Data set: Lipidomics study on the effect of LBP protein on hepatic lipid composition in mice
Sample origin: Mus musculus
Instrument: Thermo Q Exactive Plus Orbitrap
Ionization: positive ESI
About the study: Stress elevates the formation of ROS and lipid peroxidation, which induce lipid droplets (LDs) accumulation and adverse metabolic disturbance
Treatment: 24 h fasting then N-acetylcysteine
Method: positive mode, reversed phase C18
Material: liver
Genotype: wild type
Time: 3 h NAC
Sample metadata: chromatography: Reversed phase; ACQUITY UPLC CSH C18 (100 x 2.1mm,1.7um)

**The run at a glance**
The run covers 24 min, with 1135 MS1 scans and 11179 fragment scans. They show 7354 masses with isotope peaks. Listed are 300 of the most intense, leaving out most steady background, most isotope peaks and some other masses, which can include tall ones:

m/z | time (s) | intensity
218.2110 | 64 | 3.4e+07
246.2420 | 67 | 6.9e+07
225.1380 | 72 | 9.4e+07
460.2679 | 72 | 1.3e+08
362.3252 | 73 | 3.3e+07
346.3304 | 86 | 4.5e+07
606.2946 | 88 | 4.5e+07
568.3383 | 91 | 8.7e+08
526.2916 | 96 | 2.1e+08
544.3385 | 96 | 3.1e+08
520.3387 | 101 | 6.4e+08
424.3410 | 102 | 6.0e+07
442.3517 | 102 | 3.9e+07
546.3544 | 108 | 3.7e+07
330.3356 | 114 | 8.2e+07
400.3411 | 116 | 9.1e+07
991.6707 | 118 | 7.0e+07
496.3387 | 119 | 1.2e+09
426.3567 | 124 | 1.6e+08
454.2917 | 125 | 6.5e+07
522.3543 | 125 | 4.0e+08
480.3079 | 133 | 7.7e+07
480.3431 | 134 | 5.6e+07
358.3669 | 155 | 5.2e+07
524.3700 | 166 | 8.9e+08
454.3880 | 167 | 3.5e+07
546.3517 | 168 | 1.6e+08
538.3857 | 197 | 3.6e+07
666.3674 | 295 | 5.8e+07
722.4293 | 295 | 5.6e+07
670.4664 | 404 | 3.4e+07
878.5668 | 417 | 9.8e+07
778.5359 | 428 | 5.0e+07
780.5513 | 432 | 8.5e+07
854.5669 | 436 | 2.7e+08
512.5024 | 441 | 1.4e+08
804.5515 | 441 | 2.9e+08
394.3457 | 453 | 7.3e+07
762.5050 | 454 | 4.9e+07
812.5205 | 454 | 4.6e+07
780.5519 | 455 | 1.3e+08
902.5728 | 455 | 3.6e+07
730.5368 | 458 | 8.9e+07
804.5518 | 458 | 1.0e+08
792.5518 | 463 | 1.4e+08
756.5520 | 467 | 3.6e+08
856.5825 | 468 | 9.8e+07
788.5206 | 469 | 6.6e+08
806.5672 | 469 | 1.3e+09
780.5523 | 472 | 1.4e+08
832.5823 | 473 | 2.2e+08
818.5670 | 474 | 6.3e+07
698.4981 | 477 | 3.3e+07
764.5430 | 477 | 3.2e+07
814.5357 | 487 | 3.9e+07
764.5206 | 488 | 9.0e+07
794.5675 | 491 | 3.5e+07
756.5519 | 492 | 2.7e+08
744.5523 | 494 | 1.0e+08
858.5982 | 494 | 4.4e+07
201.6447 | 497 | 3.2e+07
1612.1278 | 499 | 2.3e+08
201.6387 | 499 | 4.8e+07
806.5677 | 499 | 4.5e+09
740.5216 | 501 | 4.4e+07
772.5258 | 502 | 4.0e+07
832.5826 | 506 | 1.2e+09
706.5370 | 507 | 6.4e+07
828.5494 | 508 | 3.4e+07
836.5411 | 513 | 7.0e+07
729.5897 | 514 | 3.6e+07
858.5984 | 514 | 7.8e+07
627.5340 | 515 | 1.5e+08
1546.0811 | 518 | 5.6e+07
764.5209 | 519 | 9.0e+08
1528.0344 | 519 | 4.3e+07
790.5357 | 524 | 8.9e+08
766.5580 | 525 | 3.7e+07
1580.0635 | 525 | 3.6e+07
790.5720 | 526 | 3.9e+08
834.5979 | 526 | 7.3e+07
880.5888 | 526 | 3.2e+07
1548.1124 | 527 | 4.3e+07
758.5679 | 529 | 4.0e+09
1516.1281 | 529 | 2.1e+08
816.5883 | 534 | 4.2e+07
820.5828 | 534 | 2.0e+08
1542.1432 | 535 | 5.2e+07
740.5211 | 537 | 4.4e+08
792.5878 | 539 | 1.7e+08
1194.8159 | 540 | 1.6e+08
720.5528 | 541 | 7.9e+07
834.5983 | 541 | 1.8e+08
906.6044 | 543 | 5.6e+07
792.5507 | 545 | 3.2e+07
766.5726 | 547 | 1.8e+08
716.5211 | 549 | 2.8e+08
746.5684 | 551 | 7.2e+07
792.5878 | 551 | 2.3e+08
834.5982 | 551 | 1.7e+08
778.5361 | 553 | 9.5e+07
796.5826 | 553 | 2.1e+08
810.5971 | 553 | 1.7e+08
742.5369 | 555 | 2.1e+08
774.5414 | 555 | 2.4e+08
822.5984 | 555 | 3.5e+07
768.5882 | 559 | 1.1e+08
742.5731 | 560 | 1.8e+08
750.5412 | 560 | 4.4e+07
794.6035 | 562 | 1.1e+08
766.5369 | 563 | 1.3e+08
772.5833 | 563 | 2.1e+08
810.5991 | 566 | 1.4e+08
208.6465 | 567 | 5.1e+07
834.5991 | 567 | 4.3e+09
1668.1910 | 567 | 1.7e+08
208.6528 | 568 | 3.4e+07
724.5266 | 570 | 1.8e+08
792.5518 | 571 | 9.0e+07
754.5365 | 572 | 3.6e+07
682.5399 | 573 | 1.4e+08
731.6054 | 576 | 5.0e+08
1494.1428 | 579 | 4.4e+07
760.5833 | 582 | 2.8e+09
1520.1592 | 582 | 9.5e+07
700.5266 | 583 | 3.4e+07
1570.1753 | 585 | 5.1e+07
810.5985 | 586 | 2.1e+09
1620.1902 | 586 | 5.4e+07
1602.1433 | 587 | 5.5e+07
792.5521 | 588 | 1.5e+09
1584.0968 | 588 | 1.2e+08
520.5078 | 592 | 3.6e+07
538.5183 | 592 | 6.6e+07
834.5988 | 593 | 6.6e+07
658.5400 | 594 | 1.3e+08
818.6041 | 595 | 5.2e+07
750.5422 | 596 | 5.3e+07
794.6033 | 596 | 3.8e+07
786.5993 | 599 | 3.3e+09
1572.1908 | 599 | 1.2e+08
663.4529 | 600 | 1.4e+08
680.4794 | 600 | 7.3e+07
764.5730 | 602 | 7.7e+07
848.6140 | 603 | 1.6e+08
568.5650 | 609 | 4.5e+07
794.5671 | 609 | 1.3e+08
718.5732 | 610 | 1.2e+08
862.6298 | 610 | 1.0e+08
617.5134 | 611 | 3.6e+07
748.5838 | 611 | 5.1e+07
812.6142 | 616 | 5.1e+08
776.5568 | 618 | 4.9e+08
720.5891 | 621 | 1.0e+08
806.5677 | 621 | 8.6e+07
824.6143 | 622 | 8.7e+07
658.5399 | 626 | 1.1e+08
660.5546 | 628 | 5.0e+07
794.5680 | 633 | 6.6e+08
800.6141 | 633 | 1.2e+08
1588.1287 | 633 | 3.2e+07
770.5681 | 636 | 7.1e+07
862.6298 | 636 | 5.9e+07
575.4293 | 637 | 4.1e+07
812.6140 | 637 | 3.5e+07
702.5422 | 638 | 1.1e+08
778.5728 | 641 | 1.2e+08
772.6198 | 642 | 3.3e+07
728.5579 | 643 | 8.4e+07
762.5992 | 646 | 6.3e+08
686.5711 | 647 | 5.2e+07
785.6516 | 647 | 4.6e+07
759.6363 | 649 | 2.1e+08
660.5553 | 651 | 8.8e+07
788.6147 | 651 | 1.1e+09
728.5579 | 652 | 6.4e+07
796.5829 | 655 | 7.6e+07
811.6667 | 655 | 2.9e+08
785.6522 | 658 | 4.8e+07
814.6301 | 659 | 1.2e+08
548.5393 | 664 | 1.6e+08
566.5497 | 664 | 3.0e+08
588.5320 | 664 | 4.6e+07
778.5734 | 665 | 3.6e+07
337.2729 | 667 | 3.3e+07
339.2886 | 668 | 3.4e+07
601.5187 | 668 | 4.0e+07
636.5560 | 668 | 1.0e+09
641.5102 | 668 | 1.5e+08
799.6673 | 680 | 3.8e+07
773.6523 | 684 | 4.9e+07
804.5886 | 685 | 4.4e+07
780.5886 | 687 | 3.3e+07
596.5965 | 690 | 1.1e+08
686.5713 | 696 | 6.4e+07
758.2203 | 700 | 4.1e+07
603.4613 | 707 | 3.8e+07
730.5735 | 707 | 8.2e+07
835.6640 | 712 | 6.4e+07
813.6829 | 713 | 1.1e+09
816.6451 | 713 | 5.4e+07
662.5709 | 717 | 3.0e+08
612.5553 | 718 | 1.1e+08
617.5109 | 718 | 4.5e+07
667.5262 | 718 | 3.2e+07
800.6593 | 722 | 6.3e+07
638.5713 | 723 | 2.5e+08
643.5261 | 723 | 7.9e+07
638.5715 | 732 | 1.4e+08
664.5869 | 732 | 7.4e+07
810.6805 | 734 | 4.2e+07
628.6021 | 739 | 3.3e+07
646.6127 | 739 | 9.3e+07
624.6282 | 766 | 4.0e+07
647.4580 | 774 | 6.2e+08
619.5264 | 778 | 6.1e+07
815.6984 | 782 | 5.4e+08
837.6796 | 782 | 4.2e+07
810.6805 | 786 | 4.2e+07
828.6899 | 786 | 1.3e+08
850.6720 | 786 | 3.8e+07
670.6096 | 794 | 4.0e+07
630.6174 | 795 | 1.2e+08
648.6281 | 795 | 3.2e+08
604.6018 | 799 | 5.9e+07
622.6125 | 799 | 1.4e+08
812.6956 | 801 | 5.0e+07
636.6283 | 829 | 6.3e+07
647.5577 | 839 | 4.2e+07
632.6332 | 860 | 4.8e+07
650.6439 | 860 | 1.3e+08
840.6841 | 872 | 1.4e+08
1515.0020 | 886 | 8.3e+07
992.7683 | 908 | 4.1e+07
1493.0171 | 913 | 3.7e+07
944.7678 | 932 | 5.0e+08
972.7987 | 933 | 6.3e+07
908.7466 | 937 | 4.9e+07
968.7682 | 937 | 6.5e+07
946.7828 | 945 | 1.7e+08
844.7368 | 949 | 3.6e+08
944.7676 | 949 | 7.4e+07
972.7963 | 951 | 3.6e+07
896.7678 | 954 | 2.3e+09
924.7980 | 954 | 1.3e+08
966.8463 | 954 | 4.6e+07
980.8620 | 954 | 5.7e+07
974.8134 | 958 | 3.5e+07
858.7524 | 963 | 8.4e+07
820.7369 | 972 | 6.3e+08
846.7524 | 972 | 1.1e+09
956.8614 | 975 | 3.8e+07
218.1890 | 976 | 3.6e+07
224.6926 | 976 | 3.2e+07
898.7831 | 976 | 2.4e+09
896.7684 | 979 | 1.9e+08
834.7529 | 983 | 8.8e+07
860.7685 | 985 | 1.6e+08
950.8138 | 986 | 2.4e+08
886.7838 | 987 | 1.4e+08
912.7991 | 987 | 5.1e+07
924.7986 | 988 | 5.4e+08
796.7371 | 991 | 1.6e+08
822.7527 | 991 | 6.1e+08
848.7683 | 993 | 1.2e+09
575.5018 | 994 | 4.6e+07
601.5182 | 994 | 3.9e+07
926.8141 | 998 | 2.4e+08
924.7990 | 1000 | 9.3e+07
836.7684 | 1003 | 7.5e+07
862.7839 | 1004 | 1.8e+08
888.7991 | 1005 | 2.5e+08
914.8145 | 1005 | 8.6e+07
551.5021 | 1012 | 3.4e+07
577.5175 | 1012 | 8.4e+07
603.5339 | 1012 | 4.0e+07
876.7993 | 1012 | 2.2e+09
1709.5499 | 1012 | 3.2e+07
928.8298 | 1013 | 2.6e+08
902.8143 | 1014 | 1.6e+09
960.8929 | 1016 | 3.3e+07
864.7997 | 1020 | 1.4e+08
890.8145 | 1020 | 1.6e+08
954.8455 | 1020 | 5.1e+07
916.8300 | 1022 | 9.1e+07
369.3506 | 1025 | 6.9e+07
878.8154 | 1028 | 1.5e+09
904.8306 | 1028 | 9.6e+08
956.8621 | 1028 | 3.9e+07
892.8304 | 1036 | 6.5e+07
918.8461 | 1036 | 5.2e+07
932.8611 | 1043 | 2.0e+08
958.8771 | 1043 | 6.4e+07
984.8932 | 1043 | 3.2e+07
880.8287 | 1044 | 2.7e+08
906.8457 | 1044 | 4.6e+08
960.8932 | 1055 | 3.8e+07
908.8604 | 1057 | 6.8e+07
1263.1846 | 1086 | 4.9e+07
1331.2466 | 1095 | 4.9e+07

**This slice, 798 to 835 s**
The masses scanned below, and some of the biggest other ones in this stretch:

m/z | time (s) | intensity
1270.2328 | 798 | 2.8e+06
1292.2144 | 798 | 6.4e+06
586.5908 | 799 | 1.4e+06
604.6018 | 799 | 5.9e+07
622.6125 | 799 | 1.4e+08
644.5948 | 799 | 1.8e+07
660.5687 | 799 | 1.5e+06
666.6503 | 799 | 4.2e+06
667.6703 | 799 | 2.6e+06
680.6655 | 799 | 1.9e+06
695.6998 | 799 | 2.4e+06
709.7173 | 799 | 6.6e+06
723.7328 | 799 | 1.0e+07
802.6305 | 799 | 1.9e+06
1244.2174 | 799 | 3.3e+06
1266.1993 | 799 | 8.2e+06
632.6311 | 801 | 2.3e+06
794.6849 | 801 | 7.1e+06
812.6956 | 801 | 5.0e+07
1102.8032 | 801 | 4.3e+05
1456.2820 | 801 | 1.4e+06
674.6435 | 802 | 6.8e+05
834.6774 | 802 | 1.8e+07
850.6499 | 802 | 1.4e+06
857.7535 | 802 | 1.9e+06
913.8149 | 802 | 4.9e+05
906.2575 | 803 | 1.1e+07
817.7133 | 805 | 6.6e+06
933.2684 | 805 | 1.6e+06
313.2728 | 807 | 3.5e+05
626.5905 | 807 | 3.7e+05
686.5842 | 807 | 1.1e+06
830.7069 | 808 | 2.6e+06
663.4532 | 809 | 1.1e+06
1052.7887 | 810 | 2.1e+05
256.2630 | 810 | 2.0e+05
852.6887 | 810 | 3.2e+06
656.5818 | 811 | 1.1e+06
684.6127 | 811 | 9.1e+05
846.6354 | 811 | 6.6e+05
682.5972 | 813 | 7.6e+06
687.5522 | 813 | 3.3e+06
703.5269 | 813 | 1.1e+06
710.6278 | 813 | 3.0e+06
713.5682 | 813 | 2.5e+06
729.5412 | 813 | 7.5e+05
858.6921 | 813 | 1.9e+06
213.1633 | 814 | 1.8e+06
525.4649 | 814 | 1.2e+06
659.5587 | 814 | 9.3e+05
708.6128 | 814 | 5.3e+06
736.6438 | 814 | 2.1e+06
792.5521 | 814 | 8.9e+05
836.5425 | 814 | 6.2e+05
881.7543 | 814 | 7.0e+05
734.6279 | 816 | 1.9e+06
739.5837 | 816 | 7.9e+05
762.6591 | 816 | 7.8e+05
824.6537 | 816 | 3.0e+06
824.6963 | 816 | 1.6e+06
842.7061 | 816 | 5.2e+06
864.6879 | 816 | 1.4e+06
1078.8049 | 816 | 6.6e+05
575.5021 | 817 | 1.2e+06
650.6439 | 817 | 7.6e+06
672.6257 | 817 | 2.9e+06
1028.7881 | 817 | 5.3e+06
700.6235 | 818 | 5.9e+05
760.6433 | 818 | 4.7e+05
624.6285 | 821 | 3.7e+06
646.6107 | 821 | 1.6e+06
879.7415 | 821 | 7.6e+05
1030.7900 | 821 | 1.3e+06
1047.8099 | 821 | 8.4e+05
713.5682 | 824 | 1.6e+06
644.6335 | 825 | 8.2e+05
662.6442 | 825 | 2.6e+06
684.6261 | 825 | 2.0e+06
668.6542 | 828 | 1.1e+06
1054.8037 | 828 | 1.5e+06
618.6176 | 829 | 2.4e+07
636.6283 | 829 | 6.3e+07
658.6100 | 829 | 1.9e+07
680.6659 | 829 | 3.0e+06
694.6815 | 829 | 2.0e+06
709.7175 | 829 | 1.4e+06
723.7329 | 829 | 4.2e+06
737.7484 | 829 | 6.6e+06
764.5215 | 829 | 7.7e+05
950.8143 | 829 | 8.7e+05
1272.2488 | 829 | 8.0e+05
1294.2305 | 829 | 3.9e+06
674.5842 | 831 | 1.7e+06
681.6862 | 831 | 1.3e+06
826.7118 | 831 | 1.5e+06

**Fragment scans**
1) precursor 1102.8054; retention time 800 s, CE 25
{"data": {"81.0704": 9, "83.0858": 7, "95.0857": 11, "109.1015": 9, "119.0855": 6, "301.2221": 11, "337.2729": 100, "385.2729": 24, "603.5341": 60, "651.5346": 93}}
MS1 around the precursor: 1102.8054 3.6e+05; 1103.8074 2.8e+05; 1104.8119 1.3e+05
Small ions: 119.0855 C9H11+, 109.1015 C8H13+, 95.0857 C7H11+, 83.0858 C6H11+, 81.0704 C6H9+. Formula: undetermined. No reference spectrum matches.

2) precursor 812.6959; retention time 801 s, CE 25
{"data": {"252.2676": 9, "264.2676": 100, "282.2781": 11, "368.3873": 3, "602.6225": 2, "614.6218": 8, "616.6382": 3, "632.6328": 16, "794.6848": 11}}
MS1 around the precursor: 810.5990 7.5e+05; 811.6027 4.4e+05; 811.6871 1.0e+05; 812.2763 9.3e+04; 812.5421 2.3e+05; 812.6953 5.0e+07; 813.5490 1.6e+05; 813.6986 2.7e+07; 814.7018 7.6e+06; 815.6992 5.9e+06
hexosylceramide; HexCer 18:1;O2/24:0; C48H93NO8; [M+H]+.
Annotated peaks: 614.6218: C42H80NO+; 632.6328: C42H82NO2+; 794.6848: C48H92NO7+

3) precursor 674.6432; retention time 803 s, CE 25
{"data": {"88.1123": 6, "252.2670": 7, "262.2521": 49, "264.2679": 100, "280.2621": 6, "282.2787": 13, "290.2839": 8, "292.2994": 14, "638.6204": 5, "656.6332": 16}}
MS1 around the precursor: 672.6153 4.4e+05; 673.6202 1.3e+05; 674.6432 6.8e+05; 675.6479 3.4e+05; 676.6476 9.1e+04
Cer 44:3;O2, C44H83NO3, [M+H]+; ceramide by its class-specific fragments.
Annotated peaks: 88.1123: C5H14N+; 264.2679: C18H34N+; 282.2787: C18H36NO+; 290.2839: C20H36N+; 292.2994: C20H38N+; 656.6332: C44H82NO2+

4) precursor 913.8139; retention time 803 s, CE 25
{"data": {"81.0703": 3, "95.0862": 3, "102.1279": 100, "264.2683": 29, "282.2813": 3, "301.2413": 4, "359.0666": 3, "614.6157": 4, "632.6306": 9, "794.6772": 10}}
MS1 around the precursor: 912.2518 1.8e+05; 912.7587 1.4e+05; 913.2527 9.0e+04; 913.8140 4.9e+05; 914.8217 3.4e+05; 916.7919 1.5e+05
Ion C54H109N2O8+, likely [M+NH4]+ of C54H105NO8; structure open. Estimated probability 0.75.
Annotated peaks: 102.1279: C6H16N+; 264.2683: C18H34N+

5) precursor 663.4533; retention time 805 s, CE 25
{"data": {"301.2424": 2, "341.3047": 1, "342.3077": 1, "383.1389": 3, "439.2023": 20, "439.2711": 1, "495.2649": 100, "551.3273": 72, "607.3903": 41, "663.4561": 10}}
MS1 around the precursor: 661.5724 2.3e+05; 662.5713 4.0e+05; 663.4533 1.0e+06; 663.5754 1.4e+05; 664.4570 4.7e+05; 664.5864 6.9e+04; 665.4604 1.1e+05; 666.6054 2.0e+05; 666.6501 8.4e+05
Tris(2,4-di-tert-butylphenyl)phosphate, C42H63O4P, [M+H]+, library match (level 2). SMILES CC(C)(C)c1ccc(OP(=O)(Oc2ccc(C(C)(C)C)cc2C(C)(C)C)Oc2ccc(C(C)(C)C)cc2C(C)(C)C)c(C(C)(C)C)c1. Belongs to Organic phosphoric acids and derivatives.
Annotated peaks: 439.2023: C26H32O4P+; 495.2649: C30H40O4P+; 551.3273: C34H48O4P+; 607.3903: C38H56O4P+; 663.4561: C42H64O4P+ (precursor)

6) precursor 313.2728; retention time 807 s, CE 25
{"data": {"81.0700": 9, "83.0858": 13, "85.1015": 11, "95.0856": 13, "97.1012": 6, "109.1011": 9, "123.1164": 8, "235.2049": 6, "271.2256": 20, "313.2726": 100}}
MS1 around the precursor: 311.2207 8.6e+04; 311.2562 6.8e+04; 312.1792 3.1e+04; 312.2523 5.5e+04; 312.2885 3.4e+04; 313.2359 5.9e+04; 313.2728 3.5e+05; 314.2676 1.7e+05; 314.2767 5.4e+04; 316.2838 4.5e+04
The ion is C19H37O3+. Possibly formed in the source. Estimated probability 1.00.
Annotated peaks: 81.0700: C6H9+; 83.0858: C6H11+; 85.1015: C6H13+; 95.0856: C7H11+; 97.1012: C7H13+; 109.1011: C8H13+; 123.1164: C9H15+; 313.2726: C19H37O3+ (precursor)

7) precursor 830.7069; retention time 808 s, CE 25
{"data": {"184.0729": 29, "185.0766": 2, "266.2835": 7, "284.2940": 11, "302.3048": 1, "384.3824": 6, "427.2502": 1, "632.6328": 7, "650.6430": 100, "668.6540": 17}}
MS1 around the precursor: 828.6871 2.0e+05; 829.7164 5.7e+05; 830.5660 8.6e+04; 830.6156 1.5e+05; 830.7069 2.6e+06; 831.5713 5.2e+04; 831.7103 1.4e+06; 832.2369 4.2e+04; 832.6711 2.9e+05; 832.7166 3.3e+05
A weak lead: HexCer 42:0;O3, C48H95NO9, [M+H]+. Estimated probability 0.61.
Annotated peaks: 266.2835: C18H36N+; 284.2940: C18H38NO+; 632.6328: C42H82NO2+; 650.6430: C42H84NO3+; 668.6540: C42H86NO4+

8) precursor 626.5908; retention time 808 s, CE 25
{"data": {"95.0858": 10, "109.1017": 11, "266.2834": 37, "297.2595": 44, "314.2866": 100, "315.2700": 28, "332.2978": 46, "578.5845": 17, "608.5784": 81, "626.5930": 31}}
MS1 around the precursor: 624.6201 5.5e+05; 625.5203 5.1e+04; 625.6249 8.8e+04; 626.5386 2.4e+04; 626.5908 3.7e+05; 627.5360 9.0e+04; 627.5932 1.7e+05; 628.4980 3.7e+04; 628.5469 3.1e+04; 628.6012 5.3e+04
Ion C39H80NO2S+, likely [M+H]+ of C39H79NO2S; structure open.

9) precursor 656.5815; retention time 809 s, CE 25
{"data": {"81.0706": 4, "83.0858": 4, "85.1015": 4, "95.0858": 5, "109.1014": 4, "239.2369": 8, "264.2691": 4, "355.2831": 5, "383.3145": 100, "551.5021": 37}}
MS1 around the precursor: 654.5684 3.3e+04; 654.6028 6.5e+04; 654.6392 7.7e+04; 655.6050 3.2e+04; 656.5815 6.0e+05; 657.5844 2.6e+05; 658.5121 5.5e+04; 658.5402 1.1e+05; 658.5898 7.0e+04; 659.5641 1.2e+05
The ion is C39H78NO6+.

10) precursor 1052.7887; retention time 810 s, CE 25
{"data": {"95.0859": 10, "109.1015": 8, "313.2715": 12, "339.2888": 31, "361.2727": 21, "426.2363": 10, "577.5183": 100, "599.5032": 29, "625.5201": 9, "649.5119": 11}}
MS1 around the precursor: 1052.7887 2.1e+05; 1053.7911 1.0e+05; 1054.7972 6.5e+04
Small ions: 109.1015 C8H13+, 95.0859 C7H11+. Formula: undetermined. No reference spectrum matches.

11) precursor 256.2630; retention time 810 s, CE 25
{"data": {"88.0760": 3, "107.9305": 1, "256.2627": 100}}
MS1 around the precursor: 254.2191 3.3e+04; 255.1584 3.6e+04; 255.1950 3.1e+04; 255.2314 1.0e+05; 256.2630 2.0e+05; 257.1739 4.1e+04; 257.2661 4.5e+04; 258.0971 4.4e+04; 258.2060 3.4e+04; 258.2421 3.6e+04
Best ion formula, uncertain: C16H34NO+. This scan alone may not settle the call. Estimated probability 0.70.
Annotated peaks: 88.0760: C4H10NO+; 256.2627: C16H34NO+ (precursor)

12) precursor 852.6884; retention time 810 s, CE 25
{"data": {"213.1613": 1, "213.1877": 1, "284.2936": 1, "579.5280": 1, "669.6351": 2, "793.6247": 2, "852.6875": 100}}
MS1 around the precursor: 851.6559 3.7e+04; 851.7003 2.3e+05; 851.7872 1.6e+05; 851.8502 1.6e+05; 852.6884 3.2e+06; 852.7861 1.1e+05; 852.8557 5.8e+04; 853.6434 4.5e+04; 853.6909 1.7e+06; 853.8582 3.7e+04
The ion is C48H95NNaO9+. This ion alone may not settle the call.

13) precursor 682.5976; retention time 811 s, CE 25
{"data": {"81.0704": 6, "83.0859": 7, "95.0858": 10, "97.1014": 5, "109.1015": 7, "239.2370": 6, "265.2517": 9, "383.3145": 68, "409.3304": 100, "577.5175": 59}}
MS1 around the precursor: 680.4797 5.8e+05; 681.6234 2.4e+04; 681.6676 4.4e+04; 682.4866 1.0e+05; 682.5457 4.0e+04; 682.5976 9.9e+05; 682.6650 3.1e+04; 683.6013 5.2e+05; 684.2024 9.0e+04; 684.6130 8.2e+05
Ion C41H80NO6+, likely [M+NH4]+ of C41H76O6; structure open. Estimated probability 1.00. Likely class: Glycerolipids.
Annotated peaks: 81.0704: C6H9+; 83.0859: C6H11+; 95.0858: C7H11+; 97.1014: C7H13+; 109.1015: C8H13+; 239.2370: C16H31O+; 383.3145: C23H43O4+; 409.3304: C25H45O4+; 577.5175: C37H69O4+

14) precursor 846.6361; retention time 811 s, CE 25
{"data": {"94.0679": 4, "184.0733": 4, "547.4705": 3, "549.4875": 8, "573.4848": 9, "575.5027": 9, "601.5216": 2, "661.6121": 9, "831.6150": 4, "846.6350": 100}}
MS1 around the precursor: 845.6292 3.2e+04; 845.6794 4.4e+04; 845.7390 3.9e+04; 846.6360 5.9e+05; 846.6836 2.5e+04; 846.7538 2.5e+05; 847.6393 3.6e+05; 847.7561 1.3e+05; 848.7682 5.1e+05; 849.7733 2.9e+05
Best ion formula, uncertain: C50H89NO7P+. The call may need more than this one scan. Estimated probability 0.66.
Annotated peaks: 184.0733: C5H15NO4P+; 549.4875: C35H65O4+; 575.5027: C37H67O4+; 601.5216: C39H69O4+; 661.6121: C43H81O4+; 831.6150: C49H86NO7P+•; 846.6350: C50H89NO7P+ (precursor)

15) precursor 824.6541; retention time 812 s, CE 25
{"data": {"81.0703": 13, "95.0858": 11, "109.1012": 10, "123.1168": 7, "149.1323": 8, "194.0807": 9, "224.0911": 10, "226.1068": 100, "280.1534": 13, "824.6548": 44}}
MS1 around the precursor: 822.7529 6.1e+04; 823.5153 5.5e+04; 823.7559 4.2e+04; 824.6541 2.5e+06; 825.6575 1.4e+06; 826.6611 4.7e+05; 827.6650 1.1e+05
Small ions: 149.1323 C11H17+, 123.1168 C9H15+, 109.1012 C8H13+, 95.0858 C7H11+, 81.0703 C6H9+. Formula: undetermined. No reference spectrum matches.

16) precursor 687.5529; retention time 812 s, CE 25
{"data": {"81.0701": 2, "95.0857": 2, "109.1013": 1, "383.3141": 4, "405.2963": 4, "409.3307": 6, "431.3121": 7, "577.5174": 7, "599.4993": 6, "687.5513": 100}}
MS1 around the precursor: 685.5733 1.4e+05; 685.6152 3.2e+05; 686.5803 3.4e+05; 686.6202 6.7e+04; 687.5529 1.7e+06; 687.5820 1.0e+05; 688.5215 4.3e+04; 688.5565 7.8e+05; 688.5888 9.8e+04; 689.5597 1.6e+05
Appears at about the same time as scan 13, and the two masses fit one molecule, C41H76O6, as [M+NH4]+ there and [M+Na]+ here. The ion is then C41H76NaO6+.
Annotated peaks: 81.0701: C6H9+; 95.0857: C7H11+; 109.1013: C8H13+; 383.3141: C21H44NaO4+; 431.3121: C25H44NaO4+; 577.5174: C35H70NaO4+; 599.4993: C37H68NaO4+; 687.5513: C41H76NaO6+ (precursor)

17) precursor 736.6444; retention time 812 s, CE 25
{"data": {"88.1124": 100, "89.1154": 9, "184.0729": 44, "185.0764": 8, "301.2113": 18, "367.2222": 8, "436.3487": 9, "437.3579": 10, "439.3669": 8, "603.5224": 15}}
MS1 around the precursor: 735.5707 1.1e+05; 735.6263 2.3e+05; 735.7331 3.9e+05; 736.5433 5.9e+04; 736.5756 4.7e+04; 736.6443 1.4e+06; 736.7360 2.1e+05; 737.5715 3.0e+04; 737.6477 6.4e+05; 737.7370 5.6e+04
Small ions: 88.1124 C5H14N+. Formula: undetermined. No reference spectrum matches.

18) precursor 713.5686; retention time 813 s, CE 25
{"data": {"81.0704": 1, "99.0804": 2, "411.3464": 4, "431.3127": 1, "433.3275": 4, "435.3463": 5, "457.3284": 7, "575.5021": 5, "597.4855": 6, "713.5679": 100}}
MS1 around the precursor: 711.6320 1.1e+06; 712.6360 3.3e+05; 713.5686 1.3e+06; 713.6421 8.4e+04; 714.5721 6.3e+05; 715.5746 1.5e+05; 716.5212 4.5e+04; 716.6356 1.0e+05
Ion C43H78NaO6+, likely [M+Na]+ of C43H78O6; structure open. Estimated probability 0.96. Likely class: Glycerolipids.
Annotated peaks: 81.0704: C6H9+; 99.0804: C6H11O+; 431.3127: C25H44NaO4+; 457.3284: C27H46NaO4+; 597.4855: C37H66NaO4+; 713.5679: C43H78NaO6+ (precursor)

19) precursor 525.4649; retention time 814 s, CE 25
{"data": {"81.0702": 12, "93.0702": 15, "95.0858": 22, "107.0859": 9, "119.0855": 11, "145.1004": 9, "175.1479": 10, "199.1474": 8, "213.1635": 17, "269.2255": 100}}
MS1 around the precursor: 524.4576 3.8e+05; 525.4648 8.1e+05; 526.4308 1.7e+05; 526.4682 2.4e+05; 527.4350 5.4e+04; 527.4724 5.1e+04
The ion is C36H61O2+.

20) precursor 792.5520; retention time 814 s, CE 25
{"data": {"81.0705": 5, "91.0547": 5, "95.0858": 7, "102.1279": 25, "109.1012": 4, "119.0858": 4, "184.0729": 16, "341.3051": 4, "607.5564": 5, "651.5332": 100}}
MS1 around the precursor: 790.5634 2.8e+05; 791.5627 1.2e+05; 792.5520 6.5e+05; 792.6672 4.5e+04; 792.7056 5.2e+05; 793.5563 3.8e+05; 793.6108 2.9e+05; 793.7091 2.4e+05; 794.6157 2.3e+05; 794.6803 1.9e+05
The ion is C45H79NO8P+.

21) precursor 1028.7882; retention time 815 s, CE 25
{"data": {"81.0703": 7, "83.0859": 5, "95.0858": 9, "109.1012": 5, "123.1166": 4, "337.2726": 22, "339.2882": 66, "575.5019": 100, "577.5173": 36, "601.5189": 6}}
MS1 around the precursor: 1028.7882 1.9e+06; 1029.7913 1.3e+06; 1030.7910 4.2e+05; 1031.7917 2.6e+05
Small ions: 109.1012 C8H13+, 95.0858 C7H11+, 81.0703 C6H9+. Formula: undetermined. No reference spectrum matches.

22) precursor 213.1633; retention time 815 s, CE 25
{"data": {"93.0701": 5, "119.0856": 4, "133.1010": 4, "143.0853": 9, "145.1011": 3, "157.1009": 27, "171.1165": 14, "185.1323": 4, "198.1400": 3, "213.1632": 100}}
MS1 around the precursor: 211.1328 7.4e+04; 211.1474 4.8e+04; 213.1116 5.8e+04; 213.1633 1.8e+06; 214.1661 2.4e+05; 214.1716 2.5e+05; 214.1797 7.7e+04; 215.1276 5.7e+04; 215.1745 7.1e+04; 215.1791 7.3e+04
Elutes with scan 19, which has this ion among its fragments, so it may be a piece broken off in the ion source. From this scan alone: The ion is C16H21+. Estimated probability 1.00.
Annotated peaks: 93.0701: C7H9+; 119.0856: C9H11+; 133.1010: C10H13+; 143.0853: C11H11+; 145.1011: C11H13+; 157.1009: C12H13+; 171.1165: C13H15+; 185.1323: C14H17+; 198.1400: C15H18+•; 213.1632: C16H21+ (precursor)

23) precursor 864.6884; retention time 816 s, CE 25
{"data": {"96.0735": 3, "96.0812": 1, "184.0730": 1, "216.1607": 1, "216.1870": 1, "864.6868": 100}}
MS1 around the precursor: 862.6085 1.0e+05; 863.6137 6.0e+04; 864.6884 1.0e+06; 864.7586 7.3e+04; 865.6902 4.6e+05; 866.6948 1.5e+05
The ion is C49H95NNaO9+. This ion alone may not settle the call.

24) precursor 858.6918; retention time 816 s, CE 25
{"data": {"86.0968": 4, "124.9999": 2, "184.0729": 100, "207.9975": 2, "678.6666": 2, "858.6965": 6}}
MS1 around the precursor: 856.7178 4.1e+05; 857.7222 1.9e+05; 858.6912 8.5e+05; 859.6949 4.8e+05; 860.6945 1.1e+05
Lipid: PC 41:1 (C49H96NO8P, [M+H]+). Only the total of carbons and double bonds is known.
Annotated peaks: 184.0729: C5H15NO4P+; 858.6965: C49H97NO8P+ (precursor)

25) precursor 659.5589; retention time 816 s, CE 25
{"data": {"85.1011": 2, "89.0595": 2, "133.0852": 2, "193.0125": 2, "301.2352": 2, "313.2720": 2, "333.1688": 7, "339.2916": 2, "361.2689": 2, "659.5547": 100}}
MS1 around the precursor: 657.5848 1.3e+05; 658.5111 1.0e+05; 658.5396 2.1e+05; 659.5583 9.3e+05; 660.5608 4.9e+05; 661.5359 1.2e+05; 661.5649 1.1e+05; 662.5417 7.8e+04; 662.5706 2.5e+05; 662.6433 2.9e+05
Small ions: 89.0595 C4H9O2+, 85.1011 C6H13+. Often a marker: 89.0595 (polyethylene glycol unit); isomers are possible. Formula: undetermined. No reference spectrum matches.

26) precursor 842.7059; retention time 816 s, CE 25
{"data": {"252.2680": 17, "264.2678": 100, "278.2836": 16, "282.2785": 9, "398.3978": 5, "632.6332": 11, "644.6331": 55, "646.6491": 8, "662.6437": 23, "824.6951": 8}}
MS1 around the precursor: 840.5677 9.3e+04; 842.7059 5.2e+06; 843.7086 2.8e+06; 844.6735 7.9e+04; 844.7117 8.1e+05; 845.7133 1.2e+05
The ion is C49H96NO9+. Estimated probability 0.99. Likely class: Sphingolipids.
Annotated peaks: 252.2680: C17H34N+; 278.2836: C19H36N+; 282.2785: C18H36NO+; 632.6332: C42H82NO2+; 644.6331: C43H82NO2+; 646.6491: C43H84NO2+; 662.6437: C43H84NO3+; 824.6951: C49H94NO8+

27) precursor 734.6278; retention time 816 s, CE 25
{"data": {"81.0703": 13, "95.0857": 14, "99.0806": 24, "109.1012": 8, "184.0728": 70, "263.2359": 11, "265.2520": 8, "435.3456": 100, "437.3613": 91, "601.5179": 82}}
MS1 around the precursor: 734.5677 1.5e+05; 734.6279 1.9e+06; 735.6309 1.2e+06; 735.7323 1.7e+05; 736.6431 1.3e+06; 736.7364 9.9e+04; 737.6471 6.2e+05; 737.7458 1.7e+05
Level 3: TG 42:3 | C45H80O6 | [M+NH4]+.
Annotated peaks: 81.0703: C6H9+; 95.0857: C7H11+; 99.0806: C6H11O+; 109.1012: C8H13+; 265.2520: C18H33O+; 437.3613: C27H49O4+; 601.5179: C39H69O4+

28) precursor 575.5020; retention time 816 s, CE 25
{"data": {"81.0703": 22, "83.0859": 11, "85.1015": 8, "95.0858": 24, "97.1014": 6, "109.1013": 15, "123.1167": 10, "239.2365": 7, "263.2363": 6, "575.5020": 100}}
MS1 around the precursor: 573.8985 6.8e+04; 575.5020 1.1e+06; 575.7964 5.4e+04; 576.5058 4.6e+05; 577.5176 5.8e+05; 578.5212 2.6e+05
The ion is C37H67O4+. Estimated probability 1.00. Likely class: Glycerolipids.
Annotated peaks: 81.0703: C6H9+; 83.0859: C6H11+; 85.1015: C6H13+; 95.0858: C7H11+; 97.1014: C7H13+; 109.1013: C8H13+; 123.1167: C9H15+; 239.2365: C16H31O+; 263.2363: C18H31O+; 575.5020: C37H67O4+ (precursor)

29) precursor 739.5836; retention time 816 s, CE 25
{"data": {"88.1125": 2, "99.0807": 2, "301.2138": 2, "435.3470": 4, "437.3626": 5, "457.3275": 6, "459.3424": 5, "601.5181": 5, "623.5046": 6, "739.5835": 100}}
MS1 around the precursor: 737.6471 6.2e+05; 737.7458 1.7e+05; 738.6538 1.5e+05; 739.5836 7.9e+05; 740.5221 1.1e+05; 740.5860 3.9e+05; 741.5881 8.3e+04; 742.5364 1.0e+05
Appears at about the same time as scan 27, and together they fit one molecule, C45H80O6, as [M+NH4]+ there and [M+Na]+ here. That would make the ion C45H80NaO6+.
Annotated peaks: 99.0807: C6H11O+; 301.2138: C18H30NaO2+; 623.5046: C39H68NaO4+; 739.5835: C45H80NaO6+ (precursor)

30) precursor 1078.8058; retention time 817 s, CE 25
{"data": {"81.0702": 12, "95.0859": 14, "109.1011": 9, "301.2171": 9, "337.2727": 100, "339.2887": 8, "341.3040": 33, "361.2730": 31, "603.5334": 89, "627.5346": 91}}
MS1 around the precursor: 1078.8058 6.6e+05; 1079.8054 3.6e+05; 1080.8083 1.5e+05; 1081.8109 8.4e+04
Small ions: 109.1011 C8H13+, 95.0859 C7H11+, 81.0702 C6H9+. Formula: undetermined. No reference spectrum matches.

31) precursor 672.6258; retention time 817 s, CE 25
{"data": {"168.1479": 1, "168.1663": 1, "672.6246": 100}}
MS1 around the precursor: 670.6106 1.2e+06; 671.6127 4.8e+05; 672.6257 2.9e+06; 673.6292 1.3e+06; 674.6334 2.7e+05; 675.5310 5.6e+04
The ion is C42H83NNaO3+. This ion alone may not settle the call.

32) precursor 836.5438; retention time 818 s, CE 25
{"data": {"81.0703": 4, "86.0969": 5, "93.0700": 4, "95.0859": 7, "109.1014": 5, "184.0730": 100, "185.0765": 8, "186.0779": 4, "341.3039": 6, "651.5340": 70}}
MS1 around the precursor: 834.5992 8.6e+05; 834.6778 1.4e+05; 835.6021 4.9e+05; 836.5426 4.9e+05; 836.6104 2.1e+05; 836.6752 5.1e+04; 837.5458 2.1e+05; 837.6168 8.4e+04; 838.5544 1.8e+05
Level 3: PS 40:6 | C46H78NO10P | [M+H]+.
Annotated peaks: 81.0703: C6H9+; 93.0700: C7H9+; 95.0859: C7H11+; 109.1014: C8H13+

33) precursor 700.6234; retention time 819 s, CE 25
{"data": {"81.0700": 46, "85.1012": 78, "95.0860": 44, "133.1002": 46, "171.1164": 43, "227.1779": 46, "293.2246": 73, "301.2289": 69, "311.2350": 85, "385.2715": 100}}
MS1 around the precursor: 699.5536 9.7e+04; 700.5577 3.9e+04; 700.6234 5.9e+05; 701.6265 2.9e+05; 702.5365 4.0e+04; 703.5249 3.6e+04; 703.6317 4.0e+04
Best ion formula, uncertain: C45H82NO4+.

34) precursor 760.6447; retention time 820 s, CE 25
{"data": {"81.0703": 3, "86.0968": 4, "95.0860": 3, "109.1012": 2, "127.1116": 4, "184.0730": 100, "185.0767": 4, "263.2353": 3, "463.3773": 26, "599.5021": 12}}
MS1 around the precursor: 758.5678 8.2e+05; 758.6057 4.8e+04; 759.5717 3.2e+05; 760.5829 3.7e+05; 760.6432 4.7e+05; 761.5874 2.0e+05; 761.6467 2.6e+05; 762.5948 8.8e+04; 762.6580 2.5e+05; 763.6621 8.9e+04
Lipid: TG 44:4 (C47H82O6, [M+NH4]+).
Annotated peaks: 463.3773: C29H51O4+; 599.5021: C39H67O4+

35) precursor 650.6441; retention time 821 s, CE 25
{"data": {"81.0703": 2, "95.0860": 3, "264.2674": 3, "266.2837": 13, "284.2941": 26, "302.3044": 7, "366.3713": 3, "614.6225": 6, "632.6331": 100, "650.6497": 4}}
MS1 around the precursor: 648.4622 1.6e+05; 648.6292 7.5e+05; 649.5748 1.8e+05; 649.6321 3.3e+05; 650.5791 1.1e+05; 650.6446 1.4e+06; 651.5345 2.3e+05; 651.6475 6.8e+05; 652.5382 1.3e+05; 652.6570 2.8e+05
A weak lead: Cer 42:1;O2, C42H83NO3, [M+H]+. Estimated probability 0.67.
Annotated peaks: 266.2837: C18H36N+; 284.2941: C18H38NO+; 614.6225: C42H80NO+; 632.6331: C42H82NO2+; 650.6497: C42H84NO3+ (precursor)

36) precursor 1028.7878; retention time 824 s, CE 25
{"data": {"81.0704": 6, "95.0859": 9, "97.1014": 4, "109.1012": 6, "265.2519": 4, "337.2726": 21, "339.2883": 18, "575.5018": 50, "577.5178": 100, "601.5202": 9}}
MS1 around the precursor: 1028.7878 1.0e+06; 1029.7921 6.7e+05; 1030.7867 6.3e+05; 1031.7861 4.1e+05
Small ions: 109.1012 C8H13+, 95.0859 C7H11+, 81.0704 C6H9+. Formula: undetermined. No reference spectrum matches.

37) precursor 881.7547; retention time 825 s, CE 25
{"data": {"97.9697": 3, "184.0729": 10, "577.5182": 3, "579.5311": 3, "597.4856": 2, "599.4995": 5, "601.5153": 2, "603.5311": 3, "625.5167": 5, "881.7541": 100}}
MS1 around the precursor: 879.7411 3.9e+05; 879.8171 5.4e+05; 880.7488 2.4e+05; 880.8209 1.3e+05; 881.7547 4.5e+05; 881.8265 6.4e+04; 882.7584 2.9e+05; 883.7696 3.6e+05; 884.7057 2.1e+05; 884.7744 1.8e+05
Formula: undetermined. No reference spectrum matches.

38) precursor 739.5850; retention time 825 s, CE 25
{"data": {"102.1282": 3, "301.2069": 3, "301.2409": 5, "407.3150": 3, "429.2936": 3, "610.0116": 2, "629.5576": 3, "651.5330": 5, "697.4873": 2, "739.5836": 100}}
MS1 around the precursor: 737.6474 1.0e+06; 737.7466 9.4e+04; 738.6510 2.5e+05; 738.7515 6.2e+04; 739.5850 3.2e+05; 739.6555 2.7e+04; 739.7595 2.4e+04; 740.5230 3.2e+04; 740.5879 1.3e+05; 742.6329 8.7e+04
Comes out with scan 27, and together they fit one molecule, C45H80O6, as [M+NH4]+ there and [M+Na]+ here. The ion is then C45H80NaO6+.

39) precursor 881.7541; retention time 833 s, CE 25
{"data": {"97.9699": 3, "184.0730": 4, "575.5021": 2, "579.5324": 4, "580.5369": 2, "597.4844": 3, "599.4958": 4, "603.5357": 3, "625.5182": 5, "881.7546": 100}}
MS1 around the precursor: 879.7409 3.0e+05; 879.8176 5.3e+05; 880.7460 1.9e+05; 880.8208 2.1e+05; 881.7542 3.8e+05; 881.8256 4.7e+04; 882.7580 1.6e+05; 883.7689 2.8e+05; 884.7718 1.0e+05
Formula: undetermined. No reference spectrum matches.

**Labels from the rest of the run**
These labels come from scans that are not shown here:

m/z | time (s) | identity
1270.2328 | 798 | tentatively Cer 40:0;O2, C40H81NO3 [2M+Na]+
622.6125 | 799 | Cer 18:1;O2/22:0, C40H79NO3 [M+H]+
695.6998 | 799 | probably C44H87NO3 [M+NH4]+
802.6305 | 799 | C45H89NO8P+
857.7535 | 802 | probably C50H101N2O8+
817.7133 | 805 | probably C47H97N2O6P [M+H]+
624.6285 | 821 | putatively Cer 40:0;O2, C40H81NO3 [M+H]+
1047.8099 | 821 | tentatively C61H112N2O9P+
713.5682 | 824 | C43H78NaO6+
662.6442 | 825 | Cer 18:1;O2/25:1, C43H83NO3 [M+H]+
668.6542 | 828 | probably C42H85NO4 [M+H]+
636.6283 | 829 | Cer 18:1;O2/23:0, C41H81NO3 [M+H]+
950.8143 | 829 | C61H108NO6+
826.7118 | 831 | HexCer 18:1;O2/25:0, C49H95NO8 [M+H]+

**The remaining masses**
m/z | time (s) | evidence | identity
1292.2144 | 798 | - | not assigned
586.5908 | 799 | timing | probably [M+H-2H2O]+ of the molecule that gives 622.6125 (Cer 18:1;O2/22:0)
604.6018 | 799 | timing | probably [M+H-H2O]+ of the molecule that gives 622.6125 (Cer 18:1;O2/22:0)
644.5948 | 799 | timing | probably [M+Na]+ of the molecule that gives 622.6125 (Cer 18:1;O2/22:0)
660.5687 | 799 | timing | probably [M+K]+ of the molecule that gives 622.6125 (Cer 18:1;O2/22:0)
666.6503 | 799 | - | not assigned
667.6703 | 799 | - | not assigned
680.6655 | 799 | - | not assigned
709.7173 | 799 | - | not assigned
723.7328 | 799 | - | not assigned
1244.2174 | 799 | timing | probably [2M+H]+ of the molecule that gives 622.6125 (Cer 18:1;O2/22:0)
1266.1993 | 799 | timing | probably [2M+Na]+ of the molecule that gives 622.6125 (Cer 18:1;O2/22:0)
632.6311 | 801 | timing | probably an in-source fragment of the molecule that gives 812.6956 (HexCer 18:1;O2/24:0)
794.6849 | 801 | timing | probably [M+H-H2O]+ of the molecule that gives 812.6956 (HexCer 18:1;O2/24:0)
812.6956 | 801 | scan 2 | HexCer 18:1;O2/24:0, C48H93NO8 [M+H]+
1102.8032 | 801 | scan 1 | not assigned
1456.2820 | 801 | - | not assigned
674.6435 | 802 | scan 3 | Cer 44:3;O2, C44H83NO3 [M+H]+
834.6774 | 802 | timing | probably [M+Na]+ of the molecule that gives 812.6956 (HexCer 18:1;O2/24:0)
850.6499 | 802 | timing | probably [M+K]+ of the molecule that gives 812.6956 (HexCer 18:1;O2/24:0)
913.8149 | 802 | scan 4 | probably C54H105NO8 [M+NH4]+
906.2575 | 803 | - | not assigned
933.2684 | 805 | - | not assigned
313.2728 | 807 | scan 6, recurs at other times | C19H37O3+ (perhaps background, or a peak's tail)
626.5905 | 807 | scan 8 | probably C39H79NO2S [M+H]+
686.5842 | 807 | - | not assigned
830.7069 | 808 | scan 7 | tentatively HexCer 42:0;O3, C48H95NO9 [M+H]+
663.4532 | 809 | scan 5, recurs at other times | putatively Tris(2,4-di-tert-butylphenyl)phosphate, C42H63O4P [M+H]+, usually a lab contaminant (perhaps background, or a peak's tail)
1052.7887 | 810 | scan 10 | not assigned
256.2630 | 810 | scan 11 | tentatively C16H34NO+
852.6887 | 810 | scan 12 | probably C48H95NNaO9+
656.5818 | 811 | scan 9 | probably C39H78NO6+
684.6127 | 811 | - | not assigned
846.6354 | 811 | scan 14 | tentatively C50H89NO7P+
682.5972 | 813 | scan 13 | probably C41H76O6 [M+NH4]+
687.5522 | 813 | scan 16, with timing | probably [M+Na]+ of the molecule that gives 682.5972 (C41H76O6)
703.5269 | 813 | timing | probably [M+K]+ of the molecule that gives 682.5972 (C41H76O6)
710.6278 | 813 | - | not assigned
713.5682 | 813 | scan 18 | probably C43H78O6 [M+Na]+
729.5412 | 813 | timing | probably [M+K]+ of the molecule that gives 713.5682 (C43H78O6)
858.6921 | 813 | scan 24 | PC 41:1, C49H96NO8P [M+H]+
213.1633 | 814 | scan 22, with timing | C16H21+, probably an in-source fragment of the molecule that gives 525.4649 (C36H61O2+)
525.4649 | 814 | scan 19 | probably C36H61O2+
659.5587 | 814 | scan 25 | not assigned
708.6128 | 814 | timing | probably [M+NH4]+ of the molecule that gives 713.5682 (C43H78O6)
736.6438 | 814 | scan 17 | not assigned
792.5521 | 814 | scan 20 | probably C45H79NO8P+
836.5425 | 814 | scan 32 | PS 40:6, C46H78NO10P [M+H]+
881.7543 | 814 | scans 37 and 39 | not assigned
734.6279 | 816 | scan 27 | TG 42:3, C45H80O6 [M+NH4]+
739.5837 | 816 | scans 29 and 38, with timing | probably [M+Na]+ of the molecule that gives 734.6279 (TG 42:3)
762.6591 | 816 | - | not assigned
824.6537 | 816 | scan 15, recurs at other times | not assigned (perhaps background, or a peak's tail)
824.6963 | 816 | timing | probably [M+H-H2O]+ of the molecule that gives 842.7061 (C49H95NO9)
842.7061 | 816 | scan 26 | C49H96NO9+, which with 864.6879 and 824.6963 fits [M+H]+ of C49H95NO9
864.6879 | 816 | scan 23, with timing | probably [M+Na]+ of the molecule that gives 842.7061 (C49H95NO9)
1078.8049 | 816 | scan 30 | not assigned
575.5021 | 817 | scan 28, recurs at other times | C37H67O4+ (perhaps background, or a peak's tail)
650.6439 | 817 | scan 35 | tentatively Cer 42:1;O2, C42H83NO3 [M+H]+
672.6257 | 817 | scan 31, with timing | probably [M+Na]+ of the molecule that gives 650.6439 (tentatively Cer 42:1;O2)
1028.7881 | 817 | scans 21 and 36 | not assigned
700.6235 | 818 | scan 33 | tentatively C45H82NO4+
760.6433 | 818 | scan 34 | TG 44:4, C47H82O6 [M+NH4]+
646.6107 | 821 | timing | probably [M+Na]+ of the molecule that gives 624.6285 (putatively Cer 40:0;O2)
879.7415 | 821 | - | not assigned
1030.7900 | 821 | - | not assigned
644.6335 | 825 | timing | probably [M+H-H2O]+ of the molecule that gives 662.6442 (Cer 18:1;O2/25:1)
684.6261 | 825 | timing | probably [M+Na]+ of the molecule that gives 662.6442 (Cer 18:1;O2/25:1)
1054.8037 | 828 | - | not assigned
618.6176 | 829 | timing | probably [M+H-H2O]+ of the molecule that gives 636.6283 (Cer 18:1;O2/23:0)
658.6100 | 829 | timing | probably [M+Na]+ of the molecule that gives 636.6283 (Cer 18:1;O2/23:0)
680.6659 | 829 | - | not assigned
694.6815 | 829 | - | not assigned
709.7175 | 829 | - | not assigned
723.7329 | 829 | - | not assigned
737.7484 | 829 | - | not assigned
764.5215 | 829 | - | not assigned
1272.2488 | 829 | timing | probably [2M+H]+ of the molecule that gives 636.6283 (Cer 18:1;O2/23:0)
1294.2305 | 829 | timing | probably [2M+Na]+ of the molecule that gives 636.6283 (Cer 18:1;O2/23:0)
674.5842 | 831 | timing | probably [M+K]+ of the molecule that gives 636.6283 (Cer 18:1;O2/23:0)
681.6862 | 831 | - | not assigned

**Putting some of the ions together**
- At 799 s, 7 masses probably come from one molecule, Cer 18:1;O2/22:0 (C40H79NO3): 622.6125 [M+H]+, 644.5948 [M+Na]+, 660.5687 [M+K]+, 604.6018 [M+H-H2O]+, 586.5908 [M+H-2H2O]+, 1244.2174 [2M+H]+ and 1266.1993 [2M+Na]+.
- At 801 s, 5 masses probably come from one molecule, HexCer 18:1;O2/24:0 (C48H93NO8): 812.6956 [M+H]+, 834.6774 [M+Na]+, 850.6499 [M+K]+, 794.6849 [M+H-H2O]+ and 632.6311 fragment.
- At 813 s, 3 masses probably come from one molecule, C41H76O6: 682.5972 [M+NH4]+, 687.5522 [M+Na]+ and 703.5269 [M+K]+.
- At 813 s, 3 masses probably come from one molecule, C43H78O6: 713.5682 [M+Na]+, 708.6128 [M+NH4]+ and 729.5412 [M+K]+.
- At 816 s, 2 masses probably come from one molecule, TG 42:3 (C45H80O6): 734.6279 [M+NH4]+ and 739.5837 [M+Na]+.
- At 816 s, 3 masses probably come from one molecule, C49H95NO9: 842.7061 [M+H]+, 864.6879 [M+Na]+ and 824.6963 [M+H-H2O]+.
- At 817 s, 2 masses probably come from one molecule, tentatively Cer 42:1;O2 (C42H83NO3): 650.6439 [M+H]+ and 672.6257 [M+Na]+.
- At 821 s, 2 masses probably come from one molecule, putatively Cer 40:0;O2 (C40H81NO3): 624.6285 [M+H]+ and 646.6107 [M+Na]+.
- At 825 s, 3 masses probably come from one molecule, Cer 18:1;O2/25:1 (C43H83NO3): 662.6442 [M+H]+, 684.6261 [M+Na]+ and 644.6335 [M+H-H2O]+.
- At 829 s, 6 masses probably come from one molecule, Cer 18:1;O2/23:0 (C41H81NO3): 636.6283 [M+H]+, 658.6100 [M+Na]+, 674.5842 [M+K]+, 618.6176 [M+H-H2O]+, 1272.2488 [2M+H]+ and 1294.2305 [2M+Na]+.